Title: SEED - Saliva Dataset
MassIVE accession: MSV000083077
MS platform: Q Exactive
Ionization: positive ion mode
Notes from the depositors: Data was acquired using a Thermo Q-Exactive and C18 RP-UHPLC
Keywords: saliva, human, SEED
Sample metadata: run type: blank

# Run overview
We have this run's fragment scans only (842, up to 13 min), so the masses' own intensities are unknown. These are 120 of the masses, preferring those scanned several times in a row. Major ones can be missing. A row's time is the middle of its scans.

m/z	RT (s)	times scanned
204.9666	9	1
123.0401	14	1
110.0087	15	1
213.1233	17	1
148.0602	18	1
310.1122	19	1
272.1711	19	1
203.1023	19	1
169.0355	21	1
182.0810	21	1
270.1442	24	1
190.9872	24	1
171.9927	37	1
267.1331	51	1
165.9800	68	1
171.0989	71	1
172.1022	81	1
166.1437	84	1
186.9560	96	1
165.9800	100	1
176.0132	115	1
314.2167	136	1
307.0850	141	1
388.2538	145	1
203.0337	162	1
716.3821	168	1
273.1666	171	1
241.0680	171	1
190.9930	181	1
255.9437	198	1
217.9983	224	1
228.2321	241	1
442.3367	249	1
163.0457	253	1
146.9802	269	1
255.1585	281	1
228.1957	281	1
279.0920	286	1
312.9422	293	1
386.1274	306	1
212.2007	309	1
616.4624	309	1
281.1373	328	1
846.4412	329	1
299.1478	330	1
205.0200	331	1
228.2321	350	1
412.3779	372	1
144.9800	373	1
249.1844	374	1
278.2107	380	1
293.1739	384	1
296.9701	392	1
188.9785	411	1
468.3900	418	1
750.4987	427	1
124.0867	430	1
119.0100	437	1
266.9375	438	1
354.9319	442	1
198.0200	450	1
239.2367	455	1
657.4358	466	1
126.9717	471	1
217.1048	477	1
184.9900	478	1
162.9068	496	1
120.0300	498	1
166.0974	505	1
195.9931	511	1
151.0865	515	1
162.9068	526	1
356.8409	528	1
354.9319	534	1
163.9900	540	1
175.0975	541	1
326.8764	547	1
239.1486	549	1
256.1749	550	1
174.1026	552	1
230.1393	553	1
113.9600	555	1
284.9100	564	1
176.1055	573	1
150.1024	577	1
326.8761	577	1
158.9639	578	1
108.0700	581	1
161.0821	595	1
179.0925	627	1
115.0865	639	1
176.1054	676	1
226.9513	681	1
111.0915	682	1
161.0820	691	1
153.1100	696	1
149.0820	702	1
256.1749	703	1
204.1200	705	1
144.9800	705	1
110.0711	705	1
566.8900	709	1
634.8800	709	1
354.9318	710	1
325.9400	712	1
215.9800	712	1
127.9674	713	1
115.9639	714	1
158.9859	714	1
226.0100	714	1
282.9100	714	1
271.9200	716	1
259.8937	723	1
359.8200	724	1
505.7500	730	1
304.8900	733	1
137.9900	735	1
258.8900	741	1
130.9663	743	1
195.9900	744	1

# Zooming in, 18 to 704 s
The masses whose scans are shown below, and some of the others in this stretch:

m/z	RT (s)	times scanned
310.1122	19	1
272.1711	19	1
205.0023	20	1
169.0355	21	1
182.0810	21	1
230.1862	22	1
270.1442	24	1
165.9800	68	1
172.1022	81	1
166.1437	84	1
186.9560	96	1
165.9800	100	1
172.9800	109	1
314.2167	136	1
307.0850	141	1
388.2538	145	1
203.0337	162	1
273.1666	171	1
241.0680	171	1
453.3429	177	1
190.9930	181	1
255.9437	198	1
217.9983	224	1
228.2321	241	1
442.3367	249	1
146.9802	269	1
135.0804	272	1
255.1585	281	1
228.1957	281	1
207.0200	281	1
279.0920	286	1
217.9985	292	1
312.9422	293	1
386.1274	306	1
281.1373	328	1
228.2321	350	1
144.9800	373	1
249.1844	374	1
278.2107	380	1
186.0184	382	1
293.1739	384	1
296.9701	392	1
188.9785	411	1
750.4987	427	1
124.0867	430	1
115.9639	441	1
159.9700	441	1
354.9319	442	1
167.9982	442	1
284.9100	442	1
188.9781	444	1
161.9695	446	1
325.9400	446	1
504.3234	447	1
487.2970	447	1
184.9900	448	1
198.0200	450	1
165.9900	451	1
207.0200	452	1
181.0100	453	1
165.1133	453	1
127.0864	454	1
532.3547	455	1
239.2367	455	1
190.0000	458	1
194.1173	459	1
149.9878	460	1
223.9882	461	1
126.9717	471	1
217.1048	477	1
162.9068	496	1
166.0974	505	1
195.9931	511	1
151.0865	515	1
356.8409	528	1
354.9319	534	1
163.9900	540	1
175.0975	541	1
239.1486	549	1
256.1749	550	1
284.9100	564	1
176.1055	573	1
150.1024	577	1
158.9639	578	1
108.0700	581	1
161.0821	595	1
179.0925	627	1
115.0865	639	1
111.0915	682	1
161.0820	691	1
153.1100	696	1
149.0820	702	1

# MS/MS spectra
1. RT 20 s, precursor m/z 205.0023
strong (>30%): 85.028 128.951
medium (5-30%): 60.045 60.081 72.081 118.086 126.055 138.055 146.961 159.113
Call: Unknown.

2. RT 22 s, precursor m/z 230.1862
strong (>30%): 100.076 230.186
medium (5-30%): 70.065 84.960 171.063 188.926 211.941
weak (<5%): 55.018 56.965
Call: Ion formula probably C11H24N3O2+.
Peak formulas, by exact mass: 55.018 C3H3O+; 70.065 C4H8N+; 100.076 C5H10NO+; 230.186 C11H24N3O2+ (precursor)

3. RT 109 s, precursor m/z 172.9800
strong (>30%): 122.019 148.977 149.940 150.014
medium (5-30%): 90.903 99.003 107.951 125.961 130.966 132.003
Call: Likely inorganic or metal-containing ion.

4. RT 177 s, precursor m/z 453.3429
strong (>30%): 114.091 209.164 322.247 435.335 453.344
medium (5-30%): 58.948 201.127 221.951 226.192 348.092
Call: Ion formula C24H45N4O4+; adduct and structure open.
Peak formulas, by exact mass: 114.091 C6H12NO+; 201.127 C14H17O+; 209.164 C12H21N2O+; 322.247 C18H32N3O2+; 453.344 C24H45N4O4+ (precursor)

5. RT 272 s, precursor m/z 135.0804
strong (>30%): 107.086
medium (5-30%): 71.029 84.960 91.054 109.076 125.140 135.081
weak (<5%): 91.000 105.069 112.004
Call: C9H11O+; most likely C9H10O as [M+H]+. No structure assigned. Likely class: Benzene and substituted derivatives.
Peak formulas, by exact mass: 91.054 C7H7+ (loss of C2H4O); 105.069 C8H9+ (loss of CH2O); 107.086 C8H11+ (loss of CO); 135.081 C9H11O+ (precursor)
Ranked candidates for C9H10O [M+H]+: 3,4-Dimethylbenzaldehyde, Cc1ccc(C=O)cc1C: 15%; 2,4-Dimethylbenzaldehyde, Cc1ccc(C=O)c(C)c1: 7%; 3,5-Dimethylbenzaldehyde, Cc1cc(C)cc(C=O)c1: 4%; something else: 74%

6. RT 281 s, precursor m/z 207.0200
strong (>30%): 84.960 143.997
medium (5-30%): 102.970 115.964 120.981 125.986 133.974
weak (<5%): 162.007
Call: Likely inorganic or metal-containing ion.

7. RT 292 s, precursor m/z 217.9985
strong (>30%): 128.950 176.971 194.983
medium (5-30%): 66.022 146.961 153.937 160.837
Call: Likely inorganic or metal-containing ion.

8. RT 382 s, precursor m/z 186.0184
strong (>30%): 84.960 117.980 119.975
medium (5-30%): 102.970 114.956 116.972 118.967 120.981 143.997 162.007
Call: Reads as calcium adduct ion (CaC4H8N3O3+).

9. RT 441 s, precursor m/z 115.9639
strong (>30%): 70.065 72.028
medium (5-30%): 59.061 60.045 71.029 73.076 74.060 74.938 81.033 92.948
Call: Not annotated.

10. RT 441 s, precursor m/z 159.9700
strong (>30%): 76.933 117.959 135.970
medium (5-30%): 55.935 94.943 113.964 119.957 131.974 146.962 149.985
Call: Likely inorganic or metal-containing ion.

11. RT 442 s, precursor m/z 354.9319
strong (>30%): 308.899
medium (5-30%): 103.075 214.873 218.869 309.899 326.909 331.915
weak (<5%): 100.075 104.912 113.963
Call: Likely inorganic or metal-containing ion.

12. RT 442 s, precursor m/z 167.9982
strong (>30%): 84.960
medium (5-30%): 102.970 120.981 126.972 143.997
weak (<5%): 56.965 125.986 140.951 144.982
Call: Likely inorganic or metal-containing ion.

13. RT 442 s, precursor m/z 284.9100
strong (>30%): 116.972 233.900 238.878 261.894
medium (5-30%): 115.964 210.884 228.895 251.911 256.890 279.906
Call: Likely inorganic or metal-containing ion.

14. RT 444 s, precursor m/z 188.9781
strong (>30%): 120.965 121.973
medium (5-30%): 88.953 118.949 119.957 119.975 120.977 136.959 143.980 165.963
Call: Likely inorganic or metal-containing ion.

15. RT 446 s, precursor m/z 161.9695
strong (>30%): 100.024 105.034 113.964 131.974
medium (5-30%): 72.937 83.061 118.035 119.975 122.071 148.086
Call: Not annotated.

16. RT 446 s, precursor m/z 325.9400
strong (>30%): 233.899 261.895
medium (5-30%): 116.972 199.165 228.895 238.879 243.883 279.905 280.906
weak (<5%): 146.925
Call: Likely inorganic or metal-containing ion.

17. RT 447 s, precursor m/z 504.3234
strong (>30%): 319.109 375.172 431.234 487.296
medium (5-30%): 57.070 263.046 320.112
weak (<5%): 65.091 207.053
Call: Tentatively CC(C)(C)c1cc2c(c(C(C)(C)C)c1)OP(=O)(O)Oc1c(cc(C(C)(C)C)cc1C(C)(C)C)C2 (C29H43O4P, [M+NH4]+).
Peak formulas, by exact mass: 57.070 C4H9+; 263.046 C13H12O4P+; 319.109 C17H20O4P+; 375.172 C21H28O4P+; 431.234 C25H36O4P+ (loss of C4H11N); 487.296 C29H44O4P+ (loss of NH3)
Ranked candidates for C29H43O4P [M+NH4]+: CC(C)(C)c1cc2c(c(C(C)(C)C)c1)OP(=O)(O)Oc1c(cc(C(C)(C)C)cc1C(C)(C)C)C2: 63%; something else: 37%

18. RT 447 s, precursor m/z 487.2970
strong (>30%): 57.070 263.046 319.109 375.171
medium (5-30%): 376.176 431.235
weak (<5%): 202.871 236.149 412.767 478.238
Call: Appears at about the same time as scan 17, and the two masses fit one molecule, C29H43O4P, as [M+NH4]+ there and [M+H]+ here. Tentatively CC(C)(C)c1cc2c(c(C(C)(C)C)c1)OP(=O)(O)Oc1c(cc(C(C)(C)C)cc1C(C)(C)C)C2 (C29H43O4P, [M+H]+).
Peak formulas, by exact mass: 57.070 C4H9+; 263.046 C13H12O4P+; 319.109 C17H20O4P+; 375.171 C21H28O4P+; 431.235 C25H36O4P+ (loss of C4H8)
Ranked candidates for C29H43O4P [M+H]+: CC(C)(C)c1cc2c(c(C(C)(C)C)c1)OP(=O)(O)Oc1c(cc(C(C)(C)C)cc1C(C)(C)C)C2: 52%; CC(C)(C)c1ccc2c(C(C)(C)C)c1Cc1c(C(C)(C)C)ccc(c1C(C)(C)C)OP(=O)(O)O2: 4%; COP1(=O)Oc2c(cc(C(C)(C)C)cc2C(C)(C)C)-c2cc(C(C)(C)C)cc(C(C)(C)C)c2O1: 4%; CC(C)(C)c1cc2c(c(C(C)(C)C)c1)Cc1c(cc(C(C)(C)C)cc1C(C)(C)C)OP(=O)(O)O2: 4%; something else: 36%

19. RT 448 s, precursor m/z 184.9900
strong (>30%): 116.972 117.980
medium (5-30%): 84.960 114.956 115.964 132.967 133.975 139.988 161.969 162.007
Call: Likely inorganic or metal-containing ion.

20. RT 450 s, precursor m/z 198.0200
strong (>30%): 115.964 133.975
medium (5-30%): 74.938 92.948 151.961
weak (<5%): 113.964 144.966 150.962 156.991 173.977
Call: Likely inorganic or metal-containing ion.

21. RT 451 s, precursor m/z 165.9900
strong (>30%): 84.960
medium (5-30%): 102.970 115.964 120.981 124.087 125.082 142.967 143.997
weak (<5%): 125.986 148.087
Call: No annotation.

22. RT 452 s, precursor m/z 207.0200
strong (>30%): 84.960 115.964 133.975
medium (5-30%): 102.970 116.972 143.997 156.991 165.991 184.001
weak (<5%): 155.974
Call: Likely inorganic or metal-containing ion.

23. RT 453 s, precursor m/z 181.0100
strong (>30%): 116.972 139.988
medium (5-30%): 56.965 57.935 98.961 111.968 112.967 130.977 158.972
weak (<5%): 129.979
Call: Likely inorganic or metal-containing ion.

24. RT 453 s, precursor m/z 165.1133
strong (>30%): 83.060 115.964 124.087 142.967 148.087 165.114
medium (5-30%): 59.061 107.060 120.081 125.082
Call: Ion formula probably C8H13N4+.
Peak formulas, by exact mass: 59.061 C2H7N2+; 83.060 C4H7N2+ (loss of C4H6N2); 107.060 C6H7N2+ (loss of C2H6N2); 124.087 C6H10N3+ (loss of C2H3N); 125.082 C5H9N4+ (loss of C3H4); 148.087 C8H10N3+ (loss of NH3); 165.114 C8H13N4+ (precursor)

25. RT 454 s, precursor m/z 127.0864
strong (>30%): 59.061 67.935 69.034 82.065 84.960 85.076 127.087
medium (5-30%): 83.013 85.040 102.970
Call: C6H11N2O+; most likely C6H10N2O as [M+H]+. No structure assigned.

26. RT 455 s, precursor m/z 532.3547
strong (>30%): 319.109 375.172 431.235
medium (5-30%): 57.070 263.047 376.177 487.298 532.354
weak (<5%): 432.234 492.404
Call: Candidate ion formulas, none certain: C31H51NO4P+, score 0.25. Mass differences fit C2H7N to 487.298.

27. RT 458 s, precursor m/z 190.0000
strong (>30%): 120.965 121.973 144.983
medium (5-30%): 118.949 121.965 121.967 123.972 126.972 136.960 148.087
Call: Likely inorganic or metal-containing ion.

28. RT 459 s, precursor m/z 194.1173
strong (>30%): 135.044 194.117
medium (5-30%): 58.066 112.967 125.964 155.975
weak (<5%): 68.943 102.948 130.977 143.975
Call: Ion formula C11H16NO2+; adduct and structure open. A better scan would help confirm this.
Peak formulas, by exact mass: 58.066 C3H8N+; 135.044 C8H7O2+ (loss of C3H9N); 194.117 C11H16NO2+ (precursor)

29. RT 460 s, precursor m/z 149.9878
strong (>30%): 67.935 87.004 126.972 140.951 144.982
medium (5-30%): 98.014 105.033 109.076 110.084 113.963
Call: Not annotated.

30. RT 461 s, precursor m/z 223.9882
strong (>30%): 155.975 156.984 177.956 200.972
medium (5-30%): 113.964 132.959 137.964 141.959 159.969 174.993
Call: Likely inorganic or metal-containing ion.

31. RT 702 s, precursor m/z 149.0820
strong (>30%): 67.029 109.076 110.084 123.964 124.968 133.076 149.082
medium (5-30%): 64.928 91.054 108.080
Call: Ion formula C7H9N4+; adduct and structure open.

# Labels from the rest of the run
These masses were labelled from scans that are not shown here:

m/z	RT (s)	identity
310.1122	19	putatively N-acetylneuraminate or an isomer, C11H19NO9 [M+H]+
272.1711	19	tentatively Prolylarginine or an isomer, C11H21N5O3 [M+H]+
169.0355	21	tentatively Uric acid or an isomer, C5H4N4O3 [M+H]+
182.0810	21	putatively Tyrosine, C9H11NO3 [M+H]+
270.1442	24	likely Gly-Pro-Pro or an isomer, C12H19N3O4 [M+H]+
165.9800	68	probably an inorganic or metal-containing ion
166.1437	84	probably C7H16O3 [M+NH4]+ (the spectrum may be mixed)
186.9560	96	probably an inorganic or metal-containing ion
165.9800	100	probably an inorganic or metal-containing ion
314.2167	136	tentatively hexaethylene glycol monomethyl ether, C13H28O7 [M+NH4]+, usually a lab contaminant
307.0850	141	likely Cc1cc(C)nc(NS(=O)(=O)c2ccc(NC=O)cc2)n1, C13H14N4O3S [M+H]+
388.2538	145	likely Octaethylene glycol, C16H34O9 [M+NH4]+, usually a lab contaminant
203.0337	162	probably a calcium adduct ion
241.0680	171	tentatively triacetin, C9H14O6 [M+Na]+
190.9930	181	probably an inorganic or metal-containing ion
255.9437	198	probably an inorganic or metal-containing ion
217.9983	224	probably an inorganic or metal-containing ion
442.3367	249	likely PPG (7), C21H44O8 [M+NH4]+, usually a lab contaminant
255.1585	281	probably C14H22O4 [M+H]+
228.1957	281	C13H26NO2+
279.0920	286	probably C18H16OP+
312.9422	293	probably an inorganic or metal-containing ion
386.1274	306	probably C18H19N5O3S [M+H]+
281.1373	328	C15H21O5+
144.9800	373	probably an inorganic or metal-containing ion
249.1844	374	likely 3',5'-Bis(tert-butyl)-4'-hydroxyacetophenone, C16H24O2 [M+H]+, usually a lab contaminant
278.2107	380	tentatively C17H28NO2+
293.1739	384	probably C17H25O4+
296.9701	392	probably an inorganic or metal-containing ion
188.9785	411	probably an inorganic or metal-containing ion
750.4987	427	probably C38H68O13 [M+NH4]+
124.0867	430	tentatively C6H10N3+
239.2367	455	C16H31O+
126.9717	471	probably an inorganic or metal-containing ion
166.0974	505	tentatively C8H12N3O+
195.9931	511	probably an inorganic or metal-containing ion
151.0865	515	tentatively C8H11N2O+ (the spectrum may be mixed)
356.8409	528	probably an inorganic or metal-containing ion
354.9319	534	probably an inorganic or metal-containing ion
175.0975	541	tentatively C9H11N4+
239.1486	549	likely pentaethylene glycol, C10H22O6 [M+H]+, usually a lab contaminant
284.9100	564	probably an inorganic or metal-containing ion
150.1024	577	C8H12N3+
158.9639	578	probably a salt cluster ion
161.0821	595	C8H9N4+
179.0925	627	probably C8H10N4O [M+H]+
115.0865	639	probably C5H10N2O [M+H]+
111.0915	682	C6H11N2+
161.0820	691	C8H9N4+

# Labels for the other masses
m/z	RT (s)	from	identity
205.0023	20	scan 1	unlabelled
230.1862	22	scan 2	tentatively C11H24N3O2+
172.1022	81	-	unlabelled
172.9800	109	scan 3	probably an inorganic or metal-containing ion
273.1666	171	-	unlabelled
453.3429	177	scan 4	C24H45N4O4+
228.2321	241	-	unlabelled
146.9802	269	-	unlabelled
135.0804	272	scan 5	probably C9H10O [M+H]+
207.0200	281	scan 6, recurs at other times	probably an inorganic or metal-containing ion (perhaps background, or a peak's tail)
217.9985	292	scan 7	probably an inorganic or metal-containing ion
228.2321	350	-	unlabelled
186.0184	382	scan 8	probably a calcium adduct ion
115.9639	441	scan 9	unlabelled
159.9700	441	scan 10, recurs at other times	probably an inorganic or metal-containing ion (perhaps background, or a peak's tail)
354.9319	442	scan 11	probably an inorganic or metal-containing ion
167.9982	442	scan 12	probably an inorganic or metal-containing ion
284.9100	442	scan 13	probably an inorganic or metal-containing ion
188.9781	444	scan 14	probably an inorganic or metal-containing ion
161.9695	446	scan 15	unlabelled
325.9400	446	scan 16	probably an inorganic or metal-containing ion
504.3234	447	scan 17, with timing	probably [M+NH4]+ of the molecule that gives 487.2970 (C29H43O4P), usually a lab contaminant
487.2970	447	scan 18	tentatively CC(C)(C)c1cc2c(c(C(C)(C)C)c1)OP(=O)(O)Oc1c(cc(C(C)(C)C)cc1C(C)(C)C)C2, C29H43O4P [M+H]+, usually a lab contaminant
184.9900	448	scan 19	probably an inorganic or metal-containing ion
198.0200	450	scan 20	probably an inorganic or metal-containing ion
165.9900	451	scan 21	unlabelled
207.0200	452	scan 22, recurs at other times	probably an inorganic or metal-containing ion (perhaps background, or a peak's tail)
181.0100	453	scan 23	probably an inorganic or metal-containing ion
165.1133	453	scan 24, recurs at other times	tentatively C8H13N4+ (perhaps background, or a peak's tail)
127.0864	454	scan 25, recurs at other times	probably C6H10N2O [M+H]+ (perhaps background, or a peak's tail)
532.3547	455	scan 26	unlabelled
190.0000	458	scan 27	probably an inorganic or metal-containing ion
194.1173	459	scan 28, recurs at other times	probably C11H16NO2+ (perhaps background, or a peak's tail)
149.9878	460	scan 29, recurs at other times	unlabelled (perhaps background, or a peak's tail)
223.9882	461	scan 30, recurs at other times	probably an inorganic or metal-containing ion (perhaps background, or a peak's tail)
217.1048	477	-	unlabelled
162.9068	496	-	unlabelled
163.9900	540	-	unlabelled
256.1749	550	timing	probably [M+NH4]+ of the molecule that gives 239.1486 (likely pentaethylene glycol), usually a lab contaminant
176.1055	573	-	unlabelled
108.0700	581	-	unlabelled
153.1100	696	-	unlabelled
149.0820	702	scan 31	probably C7H9N4+

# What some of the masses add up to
- At 447 s, 2 masses probably come from one molecule, tentatively CC(C)(C)c1cc2c(c(C(C)(C)C)c1)OP(=O)(O)Oc1c(cc(C(C)(C)C)cc1C(C)(C)C)C2 (C29H43O4P), usually a lab contaminant: 487.2970 [M+H]+ and 504.3234 [M+NH4]+.
- At 549 s, 2 masses probably come from one molecule, likely pentaethylene glycol (C10H22O6), usually a lab contaminant: 239.1486 [M+H]+ and 256.1749 [M+NH4]+.